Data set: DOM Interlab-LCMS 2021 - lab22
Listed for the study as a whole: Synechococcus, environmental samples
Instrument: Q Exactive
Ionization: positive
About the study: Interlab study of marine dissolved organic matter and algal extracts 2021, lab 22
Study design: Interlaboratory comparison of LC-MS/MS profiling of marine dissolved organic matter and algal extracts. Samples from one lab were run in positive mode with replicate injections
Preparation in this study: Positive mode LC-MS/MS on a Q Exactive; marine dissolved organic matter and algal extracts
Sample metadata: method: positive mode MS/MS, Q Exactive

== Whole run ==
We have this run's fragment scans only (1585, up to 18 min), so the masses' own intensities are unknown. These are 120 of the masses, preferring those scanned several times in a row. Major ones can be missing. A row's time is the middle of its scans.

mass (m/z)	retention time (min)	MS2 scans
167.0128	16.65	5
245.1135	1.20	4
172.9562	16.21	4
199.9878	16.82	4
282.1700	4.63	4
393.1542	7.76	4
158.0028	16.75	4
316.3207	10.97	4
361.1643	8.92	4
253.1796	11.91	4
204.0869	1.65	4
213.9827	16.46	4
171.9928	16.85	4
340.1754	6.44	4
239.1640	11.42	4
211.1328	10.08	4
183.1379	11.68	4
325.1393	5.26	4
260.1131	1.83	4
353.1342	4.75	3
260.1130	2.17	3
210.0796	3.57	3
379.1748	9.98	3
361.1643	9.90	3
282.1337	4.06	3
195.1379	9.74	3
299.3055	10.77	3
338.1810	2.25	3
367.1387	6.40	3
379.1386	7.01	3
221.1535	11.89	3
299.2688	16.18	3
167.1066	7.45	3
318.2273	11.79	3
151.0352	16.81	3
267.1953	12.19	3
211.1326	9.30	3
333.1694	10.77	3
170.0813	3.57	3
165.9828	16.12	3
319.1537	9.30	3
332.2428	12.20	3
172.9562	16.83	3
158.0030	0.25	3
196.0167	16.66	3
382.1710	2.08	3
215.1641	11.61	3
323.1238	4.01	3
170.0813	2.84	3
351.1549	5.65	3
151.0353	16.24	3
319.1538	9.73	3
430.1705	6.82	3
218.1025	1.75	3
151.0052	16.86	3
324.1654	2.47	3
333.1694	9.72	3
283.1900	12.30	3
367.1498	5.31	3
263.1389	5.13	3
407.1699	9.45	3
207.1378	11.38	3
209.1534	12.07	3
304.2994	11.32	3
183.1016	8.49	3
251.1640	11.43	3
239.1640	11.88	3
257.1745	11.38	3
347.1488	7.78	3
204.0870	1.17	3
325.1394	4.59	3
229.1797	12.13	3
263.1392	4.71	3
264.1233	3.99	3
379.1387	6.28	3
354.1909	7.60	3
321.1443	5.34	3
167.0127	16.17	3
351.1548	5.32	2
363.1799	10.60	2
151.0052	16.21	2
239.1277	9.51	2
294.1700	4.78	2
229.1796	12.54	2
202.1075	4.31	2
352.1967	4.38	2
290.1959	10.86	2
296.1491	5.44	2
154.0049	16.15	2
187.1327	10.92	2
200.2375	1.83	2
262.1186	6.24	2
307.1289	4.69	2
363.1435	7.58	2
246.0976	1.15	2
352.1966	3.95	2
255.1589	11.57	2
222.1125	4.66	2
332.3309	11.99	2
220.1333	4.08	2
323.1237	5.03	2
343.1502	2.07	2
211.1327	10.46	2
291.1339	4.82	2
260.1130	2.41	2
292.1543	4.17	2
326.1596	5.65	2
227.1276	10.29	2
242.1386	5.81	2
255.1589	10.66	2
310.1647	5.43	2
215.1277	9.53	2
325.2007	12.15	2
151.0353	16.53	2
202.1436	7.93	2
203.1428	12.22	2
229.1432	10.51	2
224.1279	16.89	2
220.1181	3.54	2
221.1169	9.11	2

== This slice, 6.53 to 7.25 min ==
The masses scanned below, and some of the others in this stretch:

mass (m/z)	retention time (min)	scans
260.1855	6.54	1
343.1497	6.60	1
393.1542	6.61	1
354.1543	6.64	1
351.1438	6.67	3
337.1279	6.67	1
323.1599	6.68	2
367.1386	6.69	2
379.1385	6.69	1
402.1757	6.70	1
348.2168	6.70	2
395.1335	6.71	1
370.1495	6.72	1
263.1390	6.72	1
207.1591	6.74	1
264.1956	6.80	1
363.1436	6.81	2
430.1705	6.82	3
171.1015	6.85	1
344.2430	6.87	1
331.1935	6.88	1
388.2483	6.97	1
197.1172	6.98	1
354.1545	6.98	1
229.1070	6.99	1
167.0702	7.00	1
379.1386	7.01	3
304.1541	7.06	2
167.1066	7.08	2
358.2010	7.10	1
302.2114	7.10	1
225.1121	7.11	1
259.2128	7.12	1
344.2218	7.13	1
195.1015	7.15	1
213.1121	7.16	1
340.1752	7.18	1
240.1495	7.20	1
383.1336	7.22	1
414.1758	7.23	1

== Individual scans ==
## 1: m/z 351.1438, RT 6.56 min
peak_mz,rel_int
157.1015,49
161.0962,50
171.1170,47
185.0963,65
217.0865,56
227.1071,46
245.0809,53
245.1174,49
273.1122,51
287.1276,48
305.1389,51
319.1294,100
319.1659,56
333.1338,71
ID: Best ion formula, uncertain: C18H23O7+.
Assigned peaks: 333.1338: C18H21O6+ (H2O lost); 305.1389: C17H21O5+ (CH2O2 lost); 287.1276: C17H19O4+ (CH2O2 + H2O lost); 273.1122: C16H17O4+ (C2H6O3 lost); 245.1174: C15H17O3+; 245.0809: C14H13O4+; 227.1071: C15H15O2+; 217.0865: C13H13O3+; 185.0963: C13H13O+; 171.1170: C13H15+; 161.0962: C11H13O+; 157.1015: C12H13+

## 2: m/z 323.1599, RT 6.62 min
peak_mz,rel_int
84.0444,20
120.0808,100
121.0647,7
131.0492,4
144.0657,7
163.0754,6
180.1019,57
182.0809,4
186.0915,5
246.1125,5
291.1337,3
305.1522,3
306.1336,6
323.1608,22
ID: Ion C16H23N2O5+, likely [M+H]+ of C16H22N2O5; structure open. Likely class: Carboxylic acids and derivatives.
Assigned peaks: 323.1608: C16H23N2O5+ (precursor); 306.1336: C16H20NO5+ (NH3 lost); 246.1125: C14H16NO3+ (C2H7NO2 lost); 186.0915: C12H12NO+; 182.0809: C9H12NO3+; 180.1019: C10H14NO2+; 163.0754: C10H11O2+; 144.0657: C6H10NO3+; 121.0647: C8H9O+; 120.0808: C8H10N+; 84.0444: C4H6NO+
Ranked candidates for C16H22N2O5 [M+H]+: COC(=O)C(N)CCC(=O)NC(Cc1ccccc1)C(=O)OC (in silico), p=0.19; something else, p=0.81

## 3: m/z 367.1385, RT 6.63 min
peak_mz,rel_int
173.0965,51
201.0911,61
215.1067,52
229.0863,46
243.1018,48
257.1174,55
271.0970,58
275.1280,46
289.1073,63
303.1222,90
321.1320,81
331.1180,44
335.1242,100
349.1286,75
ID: Ion C18H23O8+, likely [M+H]+ of C18H22O8; structure open.
Assigned peaks: 349.1286: C18H21O7+ (H2O lost); 331.1180: C18H19O6+ (2 H2O lost); 303.1222: C17H19O5+ (CH2O2 + H2O lost); 289.1073: C16H17O5+ (C2H6O3 lost); 275.1280: C16H19O4+ (C2H4O4 lost); 271.0970: C16H15O4+; 257.1174: C16H17O3+; 243.1018: C15H15O3+; 229.0863: C14H13O3+; 215.1067: C14H15O2+; 201.0911: C13H13O2+; 173.0965: C12H13O+

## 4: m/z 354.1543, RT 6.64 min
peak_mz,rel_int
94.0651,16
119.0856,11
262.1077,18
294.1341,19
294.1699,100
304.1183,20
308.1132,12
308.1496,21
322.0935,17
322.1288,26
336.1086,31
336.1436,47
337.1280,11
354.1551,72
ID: Ion C17H24NO7+, likely [M+H]+ of C17H23NO7; structure open.
Assigned peaks: 354.1551: C17H24NO7+ (precursor); 337.1280: C17H21O7+ (NH3 lost); 336.1436: C17H22NO6+ (H2O lost); 322.1288: C16H20NO6+ (CH4O lost); 308.1496: C16H22NO5+ (CH2O2 lost); 308.1132: C15H18NO6+ (C2H6O lost); 304.1183: C16H18NO5+; 294.1341: C15H20NO5+ (C2H4O2 lost); 262.1077: C14H16NO4+ (C3H8O3 lost); 119.0856: C9H11+; 94.0651: C6H8N+

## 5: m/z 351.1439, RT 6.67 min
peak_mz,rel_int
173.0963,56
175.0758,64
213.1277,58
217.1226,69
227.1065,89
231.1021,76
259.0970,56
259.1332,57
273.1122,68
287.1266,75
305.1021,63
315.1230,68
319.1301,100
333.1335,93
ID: Ion C18H23O7+, likely [M+H]+ of C18H22O7; structure open.
Assigned peaks: 333.1335: C18H21O6+ (H2O lost); 315.1230: C18H19O5+ (2 H2O lost); 305.1021: C16H17O6+ (C2H6O lost); 273.1122: C16H17O4+ (C2H6O3 lost); 259.1332: C16H19O3+ (C2H4O4 lost); 259.0970: C15H15O4+ (C3H8O3 lost); 231.1021: C14H15O3+; 227.1065: C15H15O2+; 217.1226: C14H17O2+; 213.1277: C15H17O+; 175.0758: C11H11O2+; 173.0963: C12H13O+

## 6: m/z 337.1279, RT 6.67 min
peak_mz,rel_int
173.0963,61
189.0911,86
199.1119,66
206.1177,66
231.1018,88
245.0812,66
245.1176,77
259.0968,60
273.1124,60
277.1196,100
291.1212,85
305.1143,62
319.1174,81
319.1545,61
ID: Elutes with scan 4, and together they fit one molecule, C17H23NO7, as [M+H]+ there and [M+H-NH3]+ here. The ion is then C17H21O7+.
Assigned peaks: 319.1174: C17H19O6+ (H2O lost); 273.1124: C16H17O4+ (CH2O2 + H2O lost); 259.0968: C15H15O4+ (C2H6O3 lost); 245.1176: C15H17O3+ (C2H4O4 lost); 245.0812: C14H13O4+ (C3H8O3 lost); 231.1018: C14H15O3+; 199.1119: C14H15O+; 189.0911: C12H13O2+; 173.0963: C12H13O+

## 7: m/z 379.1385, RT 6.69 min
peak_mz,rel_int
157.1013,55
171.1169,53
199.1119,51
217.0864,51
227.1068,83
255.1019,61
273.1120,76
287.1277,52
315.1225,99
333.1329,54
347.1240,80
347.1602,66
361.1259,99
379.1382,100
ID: Ion C19H23O8+, likely [M+H]+ of C19H22O8; structure open.
Assigned peaks: 379.1382: C19H23O8+ (precursor); 333.1329: C18H21O6+ (CH2O2 lost); 315.1225: C18H19O5+ (CH2O2 + H2O lost); 287.1277: C17H19O4+ (C2H4O4 lost); 273.1120: C16H17O4+; 255.1019: C16H15O3+; 227.1068: C15H15O2+; 217.0864: C13H13O3+; 199.1119: C14H15O+; 171.1169: C13H15+; 157.1013: C12H13+

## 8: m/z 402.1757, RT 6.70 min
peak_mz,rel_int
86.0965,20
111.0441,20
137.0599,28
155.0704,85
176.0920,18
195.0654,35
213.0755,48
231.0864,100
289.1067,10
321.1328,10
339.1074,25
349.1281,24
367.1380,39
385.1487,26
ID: Composition C18H28NO9+; not identified further.
Assigned peaks: 385.1487: C18H25O9+ (NH3 lost); 367.1380: C18H23O8+ (H2O + NH3 lost); 349.1281: C18H21O7+ (2 H2O + NH3 lost); 339.1074: C16H19O8+; 321.1328: C17H21O6+; 289.1067: C16H17O5+; 231.0864: C10H15O6+; 213.0755: C10H13O5+; 195.0654: C10H11O4+; 176.0920: C7H14NO4+; 155.0704: C8H11O3+; 137.0599: C8H9O2+; 111.0441: C6H7O2+

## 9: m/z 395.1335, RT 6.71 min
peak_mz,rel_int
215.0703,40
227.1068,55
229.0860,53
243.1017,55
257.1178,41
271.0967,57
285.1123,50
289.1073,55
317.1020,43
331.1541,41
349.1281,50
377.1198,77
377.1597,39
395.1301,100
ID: Precursor loses CH2O2 to 349.1281, C6H12O6 to 215.0703. No formula scored well. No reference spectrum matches.

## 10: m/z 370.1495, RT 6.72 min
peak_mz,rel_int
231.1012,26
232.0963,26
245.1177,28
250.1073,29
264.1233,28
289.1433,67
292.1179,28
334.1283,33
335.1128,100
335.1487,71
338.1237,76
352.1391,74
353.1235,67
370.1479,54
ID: Formula only (level 4): ion C17H24NO8+; adduct uncertain.
Assigned peaks: 370.1479: C17H24NO8+ (precursor); 353.1235: C17H21O8+ (NH3 lost); 352.1391: C17H22NO7+ (H2O lost); 338.1237: C16H20NO7+ (CH4O lost); 335.1128: C17H19O7+ (H2O + NH3 lost); 334.1283: C17H20NO6+ (2 H2O lost); 292.1179: C15H18NO5+ (C2H6O3 lost); 264.1233: C14H18NO4+; 250.1073: C13H16NO4+; 245.1177: C15H17O3+; 232.0963: C13H14NO3+; 231.1012: C14H15O3+

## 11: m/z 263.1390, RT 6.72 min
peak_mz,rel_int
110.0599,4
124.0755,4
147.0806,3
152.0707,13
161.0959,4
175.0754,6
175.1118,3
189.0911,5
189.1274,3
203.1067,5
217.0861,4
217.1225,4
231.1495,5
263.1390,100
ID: Composition C14H19N2O3+; not identified further.
Assigned peaks: 263.1390: C14H19N2O3+ (precursor); 217.0861: C13H13O3+ (CH6N2 lost); 203.1067: C13H15O2+ (CH4N2O lost); 189.1274: C13H17O+ (CH2N2O2 lost); 189.0911: C12H13O2+ (C2H6N2O lost); 175.1118: C12H15O+ (C2H4N2O2 lost); 175.0754: C11H11O2+ (C3H8N2O lost); 161.0959: C11H13O+; 152.0707: C8H10NO2+; 147.0806: C10H11O+; 124.0755: C7H10NO+; 110.0599: C6H8NO+

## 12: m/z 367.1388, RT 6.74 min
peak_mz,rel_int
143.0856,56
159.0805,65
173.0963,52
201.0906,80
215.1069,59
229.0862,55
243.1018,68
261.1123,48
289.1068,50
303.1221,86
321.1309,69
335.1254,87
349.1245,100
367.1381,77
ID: Ion C18H23O8+, likely [M+H]+ of C18H22O8; structure open.
Assigned peaks: 367.1381: C18H23O8+ (precursor); 303.1221: C17H19O5+ (CH2O2 + H2O lost); 289.1068: C16H17O5+ (C2H6O3 lost); 261.1123: C15H17O4+; 243.1018: C15H15O3+; 229.0862: C14H13O3+; 215.1069: C14H15O2+; 201.0906: C13H13O2+; 173.0963: C12H13O+; 159.0805: C11H11O+; 143.0856: C11H11+

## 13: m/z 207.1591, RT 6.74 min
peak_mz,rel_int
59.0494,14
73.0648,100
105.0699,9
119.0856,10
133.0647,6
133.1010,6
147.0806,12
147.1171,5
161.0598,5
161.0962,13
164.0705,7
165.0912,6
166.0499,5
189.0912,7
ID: Ion C10H23O4+, likely [M+H]+ of C10H22O4; structure open.
Assigned peaks: 119.0856: C9H11+; 105.0699: C8H9+; 73.0648: C4H9O+; 59.0494: C3H7O+
Ranked candidates for C10H22O4 [M+H]+: COCC(C)OCC(C)OCC(C)O, p=0.23; 2-[2-(2-methoxypropoxy)propoxy]propan-1-ol, COC(C)COC(C)COC(C)CO, p=0.03; something else, p=0.74

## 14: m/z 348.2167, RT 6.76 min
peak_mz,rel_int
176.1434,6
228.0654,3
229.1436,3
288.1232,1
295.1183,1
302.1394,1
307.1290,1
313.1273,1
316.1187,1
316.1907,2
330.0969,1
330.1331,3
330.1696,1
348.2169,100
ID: Composition C20H30NO4+; not identified further.
Assigned peaks: 348.2169: C20H30NO4+ (precursor); 316.1907: C19H26NO3+ (CH4O lost); 229.1436: C12H21O4+; 176.1434: C12H18N+

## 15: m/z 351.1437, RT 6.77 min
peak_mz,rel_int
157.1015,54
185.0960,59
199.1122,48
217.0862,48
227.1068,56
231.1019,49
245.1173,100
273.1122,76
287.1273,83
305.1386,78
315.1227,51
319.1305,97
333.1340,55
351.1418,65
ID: Ion C18H23O7+, likely [M+H]+ of C18H22O7; structure open.
Assigned peaks: 351.1418: C18H23O7+ (precursor); 333.1340: C18H21O6+ (H2O lost); 315.1227: C18H19O5+ (2 H2O lost); 305.1386: C17H21O5+ (CH2O2 lost); 287.1273: C17H19O4+ (CH2O2 + H2O lost); 273.1122: C16H17O4+ (C2H6O3 lost); 245.1173: C15H17O3+; 231.1019: C14H15O3+; 227.1068: C15H15O2+; 217.0862: C13H13O3+; 199.1122: C14H15O+; 185.0960: C13H13O+; 157.1015: C12H13+

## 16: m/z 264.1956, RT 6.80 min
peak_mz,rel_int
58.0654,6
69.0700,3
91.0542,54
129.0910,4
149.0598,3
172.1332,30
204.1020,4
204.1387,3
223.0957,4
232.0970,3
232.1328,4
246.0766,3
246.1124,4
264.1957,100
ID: Ion C16H26NO2+, likely [M]+ of C16H26NO2; structure open.
Assigned peaks: 264.1957: C16H26NO2+ (precursor); 204.1387: C13H18NO+ (C3H8O lost); 172.1332: C9H18NO2+ (C7H8 lost); 149.0598: C9H9O2+; 129.0910: C7H13O2+; 91.0542: C7H7+; 69.0700: C5H9+; 58.0654: C3H8N+
Ranked candidates: COC(=O)CCCCC[N+](C)(C)Cc1ccccc1 as [M]+ (in silico), p=0.21; methyl 6-[benzyl(ethyl)amino]hexanoate, CCN(CCCCCC(=O)OC)Cc1ccccc1 as [M+H]+, p=0.09; something else, p=0.70

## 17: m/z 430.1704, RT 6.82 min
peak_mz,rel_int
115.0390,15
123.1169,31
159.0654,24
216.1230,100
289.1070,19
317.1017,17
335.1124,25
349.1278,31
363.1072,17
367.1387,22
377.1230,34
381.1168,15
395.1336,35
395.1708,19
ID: Composition C19H28NO10+; not identified further.
Assigned peaks: 395.1336: C19H23O9+ (H2O + NH3 lost); 381.1168: C18H21O9+; 377.1230: C19H21O8+ (2 H2O + NH3 lost); 367.1387: C18H23O8+ (CH5NO2 lost); 363.1072: C18H19O8+; 349.1278: C18H21O7+; 335.1124: C17H19O7+; 317.1017: C17H17O6+; 289.1070: C16H17O5+; 216.1230: C10H18NO4+; 159.0654: C7H11O4+; 123.1169: C9H15+; 115.0390: C5H7O3+

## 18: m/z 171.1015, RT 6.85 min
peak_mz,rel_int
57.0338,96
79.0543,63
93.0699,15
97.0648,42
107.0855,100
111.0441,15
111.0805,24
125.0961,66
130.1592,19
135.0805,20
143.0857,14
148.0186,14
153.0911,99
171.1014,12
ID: Composition C9H15O3+; not identified further.
Assigned peaks: 171.1014: C9H15O3+ (precursor); 153.0911: C9H13O2+ (H2O lost); 135.0805: C9H11O+ (2 H2O lost); 125.0961: C8H13O+ (CH2O2 lost); 111.0805: C7H11O+ (C2H4O2 lost); 111.0441: C6H7O2+ (C3H8O lost); 107.0855: C8H11+ (CH2O2 + H2O lost); 97.0648: C6H9O+ (C3H6O2 lost); 93.0699: C7H9+ (C2H6O3 lost); 79.0543: C6H7+ (C3H8O3 lost); 57.0338: C3H5O+

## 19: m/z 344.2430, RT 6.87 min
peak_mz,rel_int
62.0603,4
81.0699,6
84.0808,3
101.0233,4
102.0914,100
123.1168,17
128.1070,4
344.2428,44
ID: Ion C18H34NO5+, likely [M+H]+ of C18H33NO5; structure open.
Assigned peaks: 344.2428: C18H34NO5+ (precursor); 123.1168: C9H15+; 102.0914: C5H12NO+; 81.0699: C6H9+; 62.0603: C2H8NO+
Ranked candidates for C18H33NO5 [M+H]+: CCCOC(=O)CCC(=O)OC1CC(C)(C)N(CCO)C(C)(C)C1 (in silico), p=0.07; CC(C)OC(=O)CCC(=O)OC1CC(C)(C)N(CCO)C(C)(C)C1 (in silico), p=0.04; something else, p=0.89

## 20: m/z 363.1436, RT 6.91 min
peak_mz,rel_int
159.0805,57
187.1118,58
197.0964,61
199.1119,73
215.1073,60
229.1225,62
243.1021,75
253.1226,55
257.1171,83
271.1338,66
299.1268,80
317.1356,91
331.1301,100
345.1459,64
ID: Ion C19H23O7+, likely [M+H]+ of C19H22O7; structure open.
Assigned peaks: 299.1268: C18H19O4+ (CH2O2 + H2O lost); 271.1338: C17H19O3+ (C2H4O4 lost); 257.1171: C16H17O3+; 253.1226: C17H17O2+; 243.1021: C15H15O3+; 229.1225: C15H17O2+; 215.1073: C14H15O2+; 199.1119: C14H15O+; 197.0964: C14H13O+; 187.1118: C13H15O+; 159.0805: C11H11O+
Ranked candidates for C19H22O7 [M+H]+: Nagilactone C, CC(C)c1oc(=O)cc2c1C(O)C1OC(=O)C3(C)C(O)C4OC4C2(C)C13, p=0.27; CC(CO)C1OC(=O)C=C2C3(C)CC4OC4C4(C)C(=O)OC(C34)C3OC213, p=0.05; COC(=O)CC1OC(=O)C=C2C3(C)CCCC4(C)C(=O)OC(C43)C3OC213, p=0.04; Diosbulbin C, CC12CC(c3ccoc3)OC13CC(OC3=O)C1C(C(=O)O)CC(O)CC12, p=0.04; CC(C)c1oc(=O)cc2c1C(O)C1OC(=O)C3(C)CC(=O)C(O)C2(C)C13, p=0.04; something else, p=0.56

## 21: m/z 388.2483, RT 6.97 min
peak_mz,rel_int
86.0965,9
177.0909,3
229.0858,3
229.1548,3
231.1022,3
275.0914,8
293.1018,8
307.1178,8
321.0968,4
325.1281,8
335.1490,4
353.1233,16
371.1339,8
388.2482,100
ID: Low-mass fragments fit 86.0965 C5H12N+. Commonly read as 86.0965 (leucine or isoleucine immonium), though other structures fit. No formula scored well. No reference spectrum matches.

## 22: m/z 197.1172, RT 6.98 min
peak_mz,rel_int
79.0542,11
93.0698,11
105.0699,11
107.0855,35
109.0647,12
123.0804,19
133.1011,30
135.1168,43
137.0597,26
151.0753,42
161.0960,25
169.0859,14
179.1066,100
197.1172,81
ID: Level 3: C11H16O3 | [M+H]+ | Loliolide or isomer | CC1(C)CC(O)CC2(C)OC(=O)C=C12.
Assigned peaks: 197.1172: C11H17O3+ (precursor); 179.1066: C11H15O2+ (H2O lost); 161.0960: C11H13O+ (2 H2O lost); 151.0753: C9H11O2+ (C2H6O lost); 137.0597: C8H9O2+ (C3H8O lost); 135.1168: C10H15+ (CH2O3 lost); 133.1011: C10H13+ (CH2O2 + H2O lost); 123.0804: C8H11O+ (C3H6O2 lost); 109.0647: C7H9O+ (C4H8O2 lost); 107.0855: C8H11+ (C3H6O3 lost); 105.0699: C8H9+ (C3H8O3 lost); 93.0698: C7H9+; 79.0542: C6H7+

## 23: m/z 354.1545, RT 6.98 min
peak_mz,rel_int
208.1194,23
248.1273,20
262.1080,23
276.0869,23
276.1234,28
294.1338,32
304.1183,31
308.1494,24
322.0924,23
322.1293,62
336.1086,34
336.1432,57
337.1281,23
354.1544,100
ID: Ion C17H24NO7+, likely [M+H]+ of C17H23NO7; structure open.
Assigned peaks: 354.1544: C17H24NO7+ (precursor); 337.1281: C17H21O7+ (NH3 lost); 336.1432: C17H22NO6+ (H2O lost); 322.1293: C16H20NO6+ (CH4O lost); 308.1494: C16H22NO5+ (CH2O2 lost); 304.1183: C16H18NO5+; 294.1338: C15H20NO5+ (C2H4O2 lost); 276.1234: C15H18NO4+ (C2H6O3 lost); 276.0869: C14H14NO5+; 262.1080: C14H16NO4+ (C3H8O3 lost); 248.1273: C14H18NO3+

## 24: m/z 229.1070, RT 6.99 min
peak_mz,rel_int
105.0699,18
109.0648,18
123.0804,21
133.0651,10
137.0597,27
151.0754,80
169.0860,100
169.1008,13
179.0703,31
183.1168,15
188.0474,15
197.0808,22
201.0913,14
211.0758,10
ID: Ion C11H17O5+, likely [M+H]+ of C11H16O5; structure open.
Assigned peaks: 197.0808: C10H13O4+ (CH4O lost); 179.0703: C10H11O3+; 169.0860: C9H13O3+ (C2H4O2 lost); 151.0754: C9H11O2+ (C2H6O3 lost); 137.0597: C8H9O2+ (C3H8O3 lost); 133.0651: C9H9O+; 123.0804: C8H11O+; 109.0648: C7H9O+; 105.0699: C8H9+

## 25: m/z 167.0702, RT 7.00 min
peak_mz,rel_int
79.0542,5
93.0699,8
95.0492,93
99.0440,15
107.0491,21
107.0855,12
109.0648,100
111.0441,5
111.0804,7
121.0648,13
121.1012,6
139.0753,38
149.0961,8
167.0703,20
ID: Composition C9H11O3+; not identified further.
Assigned peaks: 167.0703: C9H11O3+ (precursor); 139.0753: C8H11O2+ (CO lost); 121.0648: C8H9O+ (CH2O2 lost); 111.0804: C7H11O+ (C2O2 lost); 111.0441: C6H7O2+ (C3H4O lost); 109.0648: C7H9O+ (C2H2O2 lost); 107.0491: C7H7O+ (C2H4O2 lost); 99.0440: C5H7O2+ (C4H4O lost); 95.0492: C6H7O+ (C3H4O2 lost); 93.0699: C7H9+ (C2H2O3 lost); 79.0542: C6H7+ (C3H4O3 lost)

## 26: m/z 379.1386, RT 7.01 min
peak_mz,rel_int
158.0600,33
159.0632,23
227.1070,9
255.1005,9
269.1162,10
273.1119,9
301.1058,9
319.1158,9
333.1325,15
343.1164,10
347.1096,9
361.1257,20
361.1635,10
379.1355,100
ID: Precursor loses 2 H2O to 343.1164, CH2O2 to 333.1325. No formula scored well. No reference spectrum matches.

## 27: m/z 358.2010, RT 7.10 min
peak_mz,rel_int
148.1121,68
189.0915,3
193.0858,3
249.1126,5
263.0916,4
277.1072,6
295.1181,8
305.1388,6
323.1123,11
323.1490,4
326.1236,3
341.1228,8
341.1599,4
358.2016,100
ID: Low-mass fragments fit 148.1121 C10H14N+. Tentative formulas, best first: C21H28NO4+ 0.19. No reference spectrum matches.

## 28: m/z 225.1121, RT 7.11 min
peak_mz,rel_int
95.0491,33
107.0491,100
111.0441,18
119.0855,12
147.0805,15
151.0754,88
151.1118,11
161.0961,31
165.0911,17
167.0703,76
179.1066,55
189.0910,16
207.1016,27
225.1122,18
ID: Composition C12H17O4+; not identified further.
Assigned peaks: 225.1122: C12H17O4+ (precursor); 207.1016: C12H15O3+ (H2O lost); 189.0910: C12H13O2+ (2 H2O lost); 179.1066: C11H15O2+ (CH2O2 lost); 167.0703: C9H11O3+ (C3H6O lost); 165.0911: C10H13O2+ (C2H4O2 lost); 161.0961: C11H13O+ (CH2O2 + H2O lost); 151.1118: C10H15O+ (C2H2O3 lost); 151.0754: C9H11O2+ (C3H6O2 lost); 147.0805: C10H11O+ (C2H6O3 lost); 119.0855: C9H11+; 111.0441: C6H7O2+; 107.0491: C7H7O+; 95.0491: C6H7O+

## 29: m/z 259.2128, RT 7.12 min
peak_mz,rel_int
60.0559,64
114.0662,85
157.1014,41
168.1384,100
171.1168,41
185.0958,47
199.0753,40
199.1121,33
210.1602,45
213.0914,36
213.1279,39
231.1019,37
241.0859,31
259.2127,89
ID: Low-mass fragments fit 168.1384 C10H18NO+, 114.0662 C4H8N3O+. No formula scored well. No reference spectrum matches.

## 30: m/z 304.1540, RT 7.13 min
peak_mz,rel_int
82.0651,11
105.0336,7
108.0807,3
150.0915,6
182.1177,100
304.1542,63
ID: Level 2: Cocaine | C17H21NO4 | [M+H]+ | COC(=O)C1C(OC(=O)c2ccccc2)CC2CCC1N2C.
Assigned peaks: 304.1542: C17H22NO4+ (precursor); 182.1177: C10H16NO2+ (piece *C1CC2CCC(C1C(=O)OC)N2C); 150.0915: C9H12NO+; 108.0807: C7H10N+; 105.0336: C7H5O+ benzoyl; 82.0651: C5H8N+

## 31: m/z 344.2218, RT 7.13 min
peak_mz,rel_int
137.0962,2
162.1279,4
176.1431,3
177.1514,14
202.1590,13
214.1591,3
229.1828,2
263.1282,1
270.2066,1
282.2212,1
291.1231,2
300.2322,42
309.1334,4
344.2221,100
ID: Composition C21H30NO3+; not identified further.
Assigned peaks: 344.2221: C21H30NO3+ (precursor); 300.2322: C20H30NO+ (CO2 lost); 214.1591: C15H20N+; 202.1590: C14H20N+; 177.1514: C12H19N+•; 176.1431: C12H18N+; 162.1279: C11H16N+; 137.0962: C9H13O+

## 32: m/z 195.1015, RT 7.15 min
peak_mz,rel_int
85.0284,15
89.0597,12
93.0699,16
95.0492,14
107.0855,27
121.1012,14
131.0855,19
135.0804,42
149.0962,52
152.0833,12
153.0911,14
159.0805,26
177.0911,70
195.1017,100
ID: Composition C11H15O3+; not identified further.
Assigned peaks: 195.1017: C11H15O3+ (precursor); 177.0911: C11H13O2+ (H2O lost); 159.0805: C11H11O+ (2 H2O lost); 153.0911: C9H13O2+ (C2H2O lost); 152.0833: C9H12O2+•; 149.0962: C10H13O+ (CH2O2 lost); 135.0804: C9H11O+ (C2H4O2 lost); 131.0855: C10H11+ (CH2O2 + H2O lost); 121.1012: C9H13+ (C2H2O3 lost); 107.0855: C8H11+ (C3H4O3 lost); 95.0492: C6H7O+; 93.0699: C7H9+; 85.0284: C4H5O2+

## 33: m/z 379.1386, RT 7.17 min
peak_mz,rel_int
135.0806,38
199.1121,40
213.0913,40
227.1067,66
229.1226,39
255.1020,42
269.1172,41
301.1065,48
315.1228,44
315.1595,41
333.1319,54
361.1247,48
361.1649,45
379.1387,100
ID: Best ion formula, uncertain: C19H23O8+.
Assigned peaks: 379.1387: C19H23O8+ (precursor); 315.1228: C18H19O5+ (CH2O2 + H2O lost); 301.1065: C17H17O5+ (C2H6O3 lost); 269.1172: C17H17O3+; 255.1020: C16H15O3+; 229.1226: C15H17O2+; 227.1067: C15H15O2+; 213.0913: C14H13O2+; 199.1121: C14H15O+; 135.0806: C9H11O+

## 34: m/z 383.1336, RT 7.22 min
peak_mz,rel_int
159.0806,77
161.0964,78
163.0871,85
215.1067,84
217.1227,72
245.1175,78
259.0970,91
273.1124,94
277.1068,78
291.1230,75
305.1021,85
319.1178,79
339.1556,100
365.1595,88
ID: Composition C18H23O9+; not identified further.
Assigned peaks: 319.1178: C17H19O6+ (CH2O2 + H2O lost); 305.1021: C16H17O6+ (C2H6O3 lost); 291.1230: C16H19O5+ (C2H4O4 lost); 277.1068: C15H17O5+; 273.1124: C16H17O4+; 259.0970: C15H15O4+; 245.1175: C15H17O3+; 217.1227: C14H17O2+; 215.1067: C14H15O2+; 161.0964: C11H13O+; 159.0806: C11H11O+

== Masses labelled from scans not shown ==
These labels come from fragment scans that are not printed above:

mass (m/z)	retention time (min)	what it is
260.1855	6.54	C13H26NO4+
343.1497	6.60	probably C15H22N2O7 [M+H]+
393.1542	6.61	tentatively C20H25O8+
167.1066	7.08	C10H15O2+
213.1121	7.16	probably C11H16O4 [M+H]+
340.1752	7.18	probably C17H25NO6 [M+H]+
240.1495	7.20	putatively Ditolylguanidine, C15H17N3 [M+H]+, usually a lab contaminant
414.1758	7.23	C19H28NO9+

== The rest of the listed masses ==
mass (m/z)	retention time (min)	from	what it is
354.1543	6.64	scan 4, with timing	probably [M+NH4]+ of the molecule that gives 337.1279 (C17H20O7)
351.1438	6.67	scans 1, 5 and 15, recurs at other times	probably C18H22O7 [M+H]+ (perhaps background, or a peak's tail)
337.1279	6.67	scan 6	probably C17H20O7 [M+H]+
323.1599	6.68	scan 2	probably C16H22N2O5 [M+H]+
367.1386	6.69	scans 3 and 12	probably C18H22O8 [M+H]+
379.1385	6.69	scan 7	probably C19H22O8 [M+H]+
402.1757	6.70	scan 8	C18H28NO9+
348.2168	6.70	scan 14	C20H30NO4+
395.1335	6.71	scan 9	unassigned
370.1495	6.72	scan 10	C17H24NO8+
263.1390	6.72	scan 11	C14H19N2O3+
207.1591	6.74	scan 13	probably C10H22O4 [M+H]+
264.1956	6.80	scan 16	probably C16H26NO2 [M]+
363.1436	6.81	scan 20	probably C19H22O7 [M+H]+
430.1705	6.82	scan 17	C19H28NO10+
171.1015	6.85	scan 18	C9H15O3+
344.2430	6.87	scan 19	probably C18H33NO5 [M+H]+
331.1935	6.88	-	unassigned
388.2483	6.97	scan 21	unassigned
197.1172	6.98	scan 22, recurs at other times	tentatively Loliolide or an isomer, C11H16O3 [M+H]+ (perhaps background, or a peak's tail)
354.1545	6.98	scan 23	probably C17H23NO7 [M+H]+
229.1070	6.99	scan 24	probably C11H16O5 [M+H]+
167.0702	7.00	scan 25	C9H11O3+
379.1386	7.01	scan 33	tentatively C19H23O8+
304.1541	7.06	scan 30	putatively Cocaine, C17H21NO4 [M+H]+
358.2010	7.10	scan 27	unassigned
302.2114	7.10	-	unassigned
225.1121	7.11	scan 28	C12H17O4+
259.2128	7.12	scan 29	unassigned
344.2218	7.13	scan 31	C21H30NO3+
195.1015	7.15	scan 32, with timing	probably [M+H-H2O]+ of the molecule that gives 213.1121 (C11H16O4)
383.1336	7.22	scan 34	C18H23O9+

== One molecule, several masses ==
- At 6.67 min, 2 masses probably come from one molecule, C17H20O7: 337.1279 [M+H]+ and 354.1543 [M+NH4]+.
- At 7.16 min, 2 masses probably come from one molecule, C11H16O4: 213.1121 [M+H]+ and 195.1015 [M+H-H2O]+.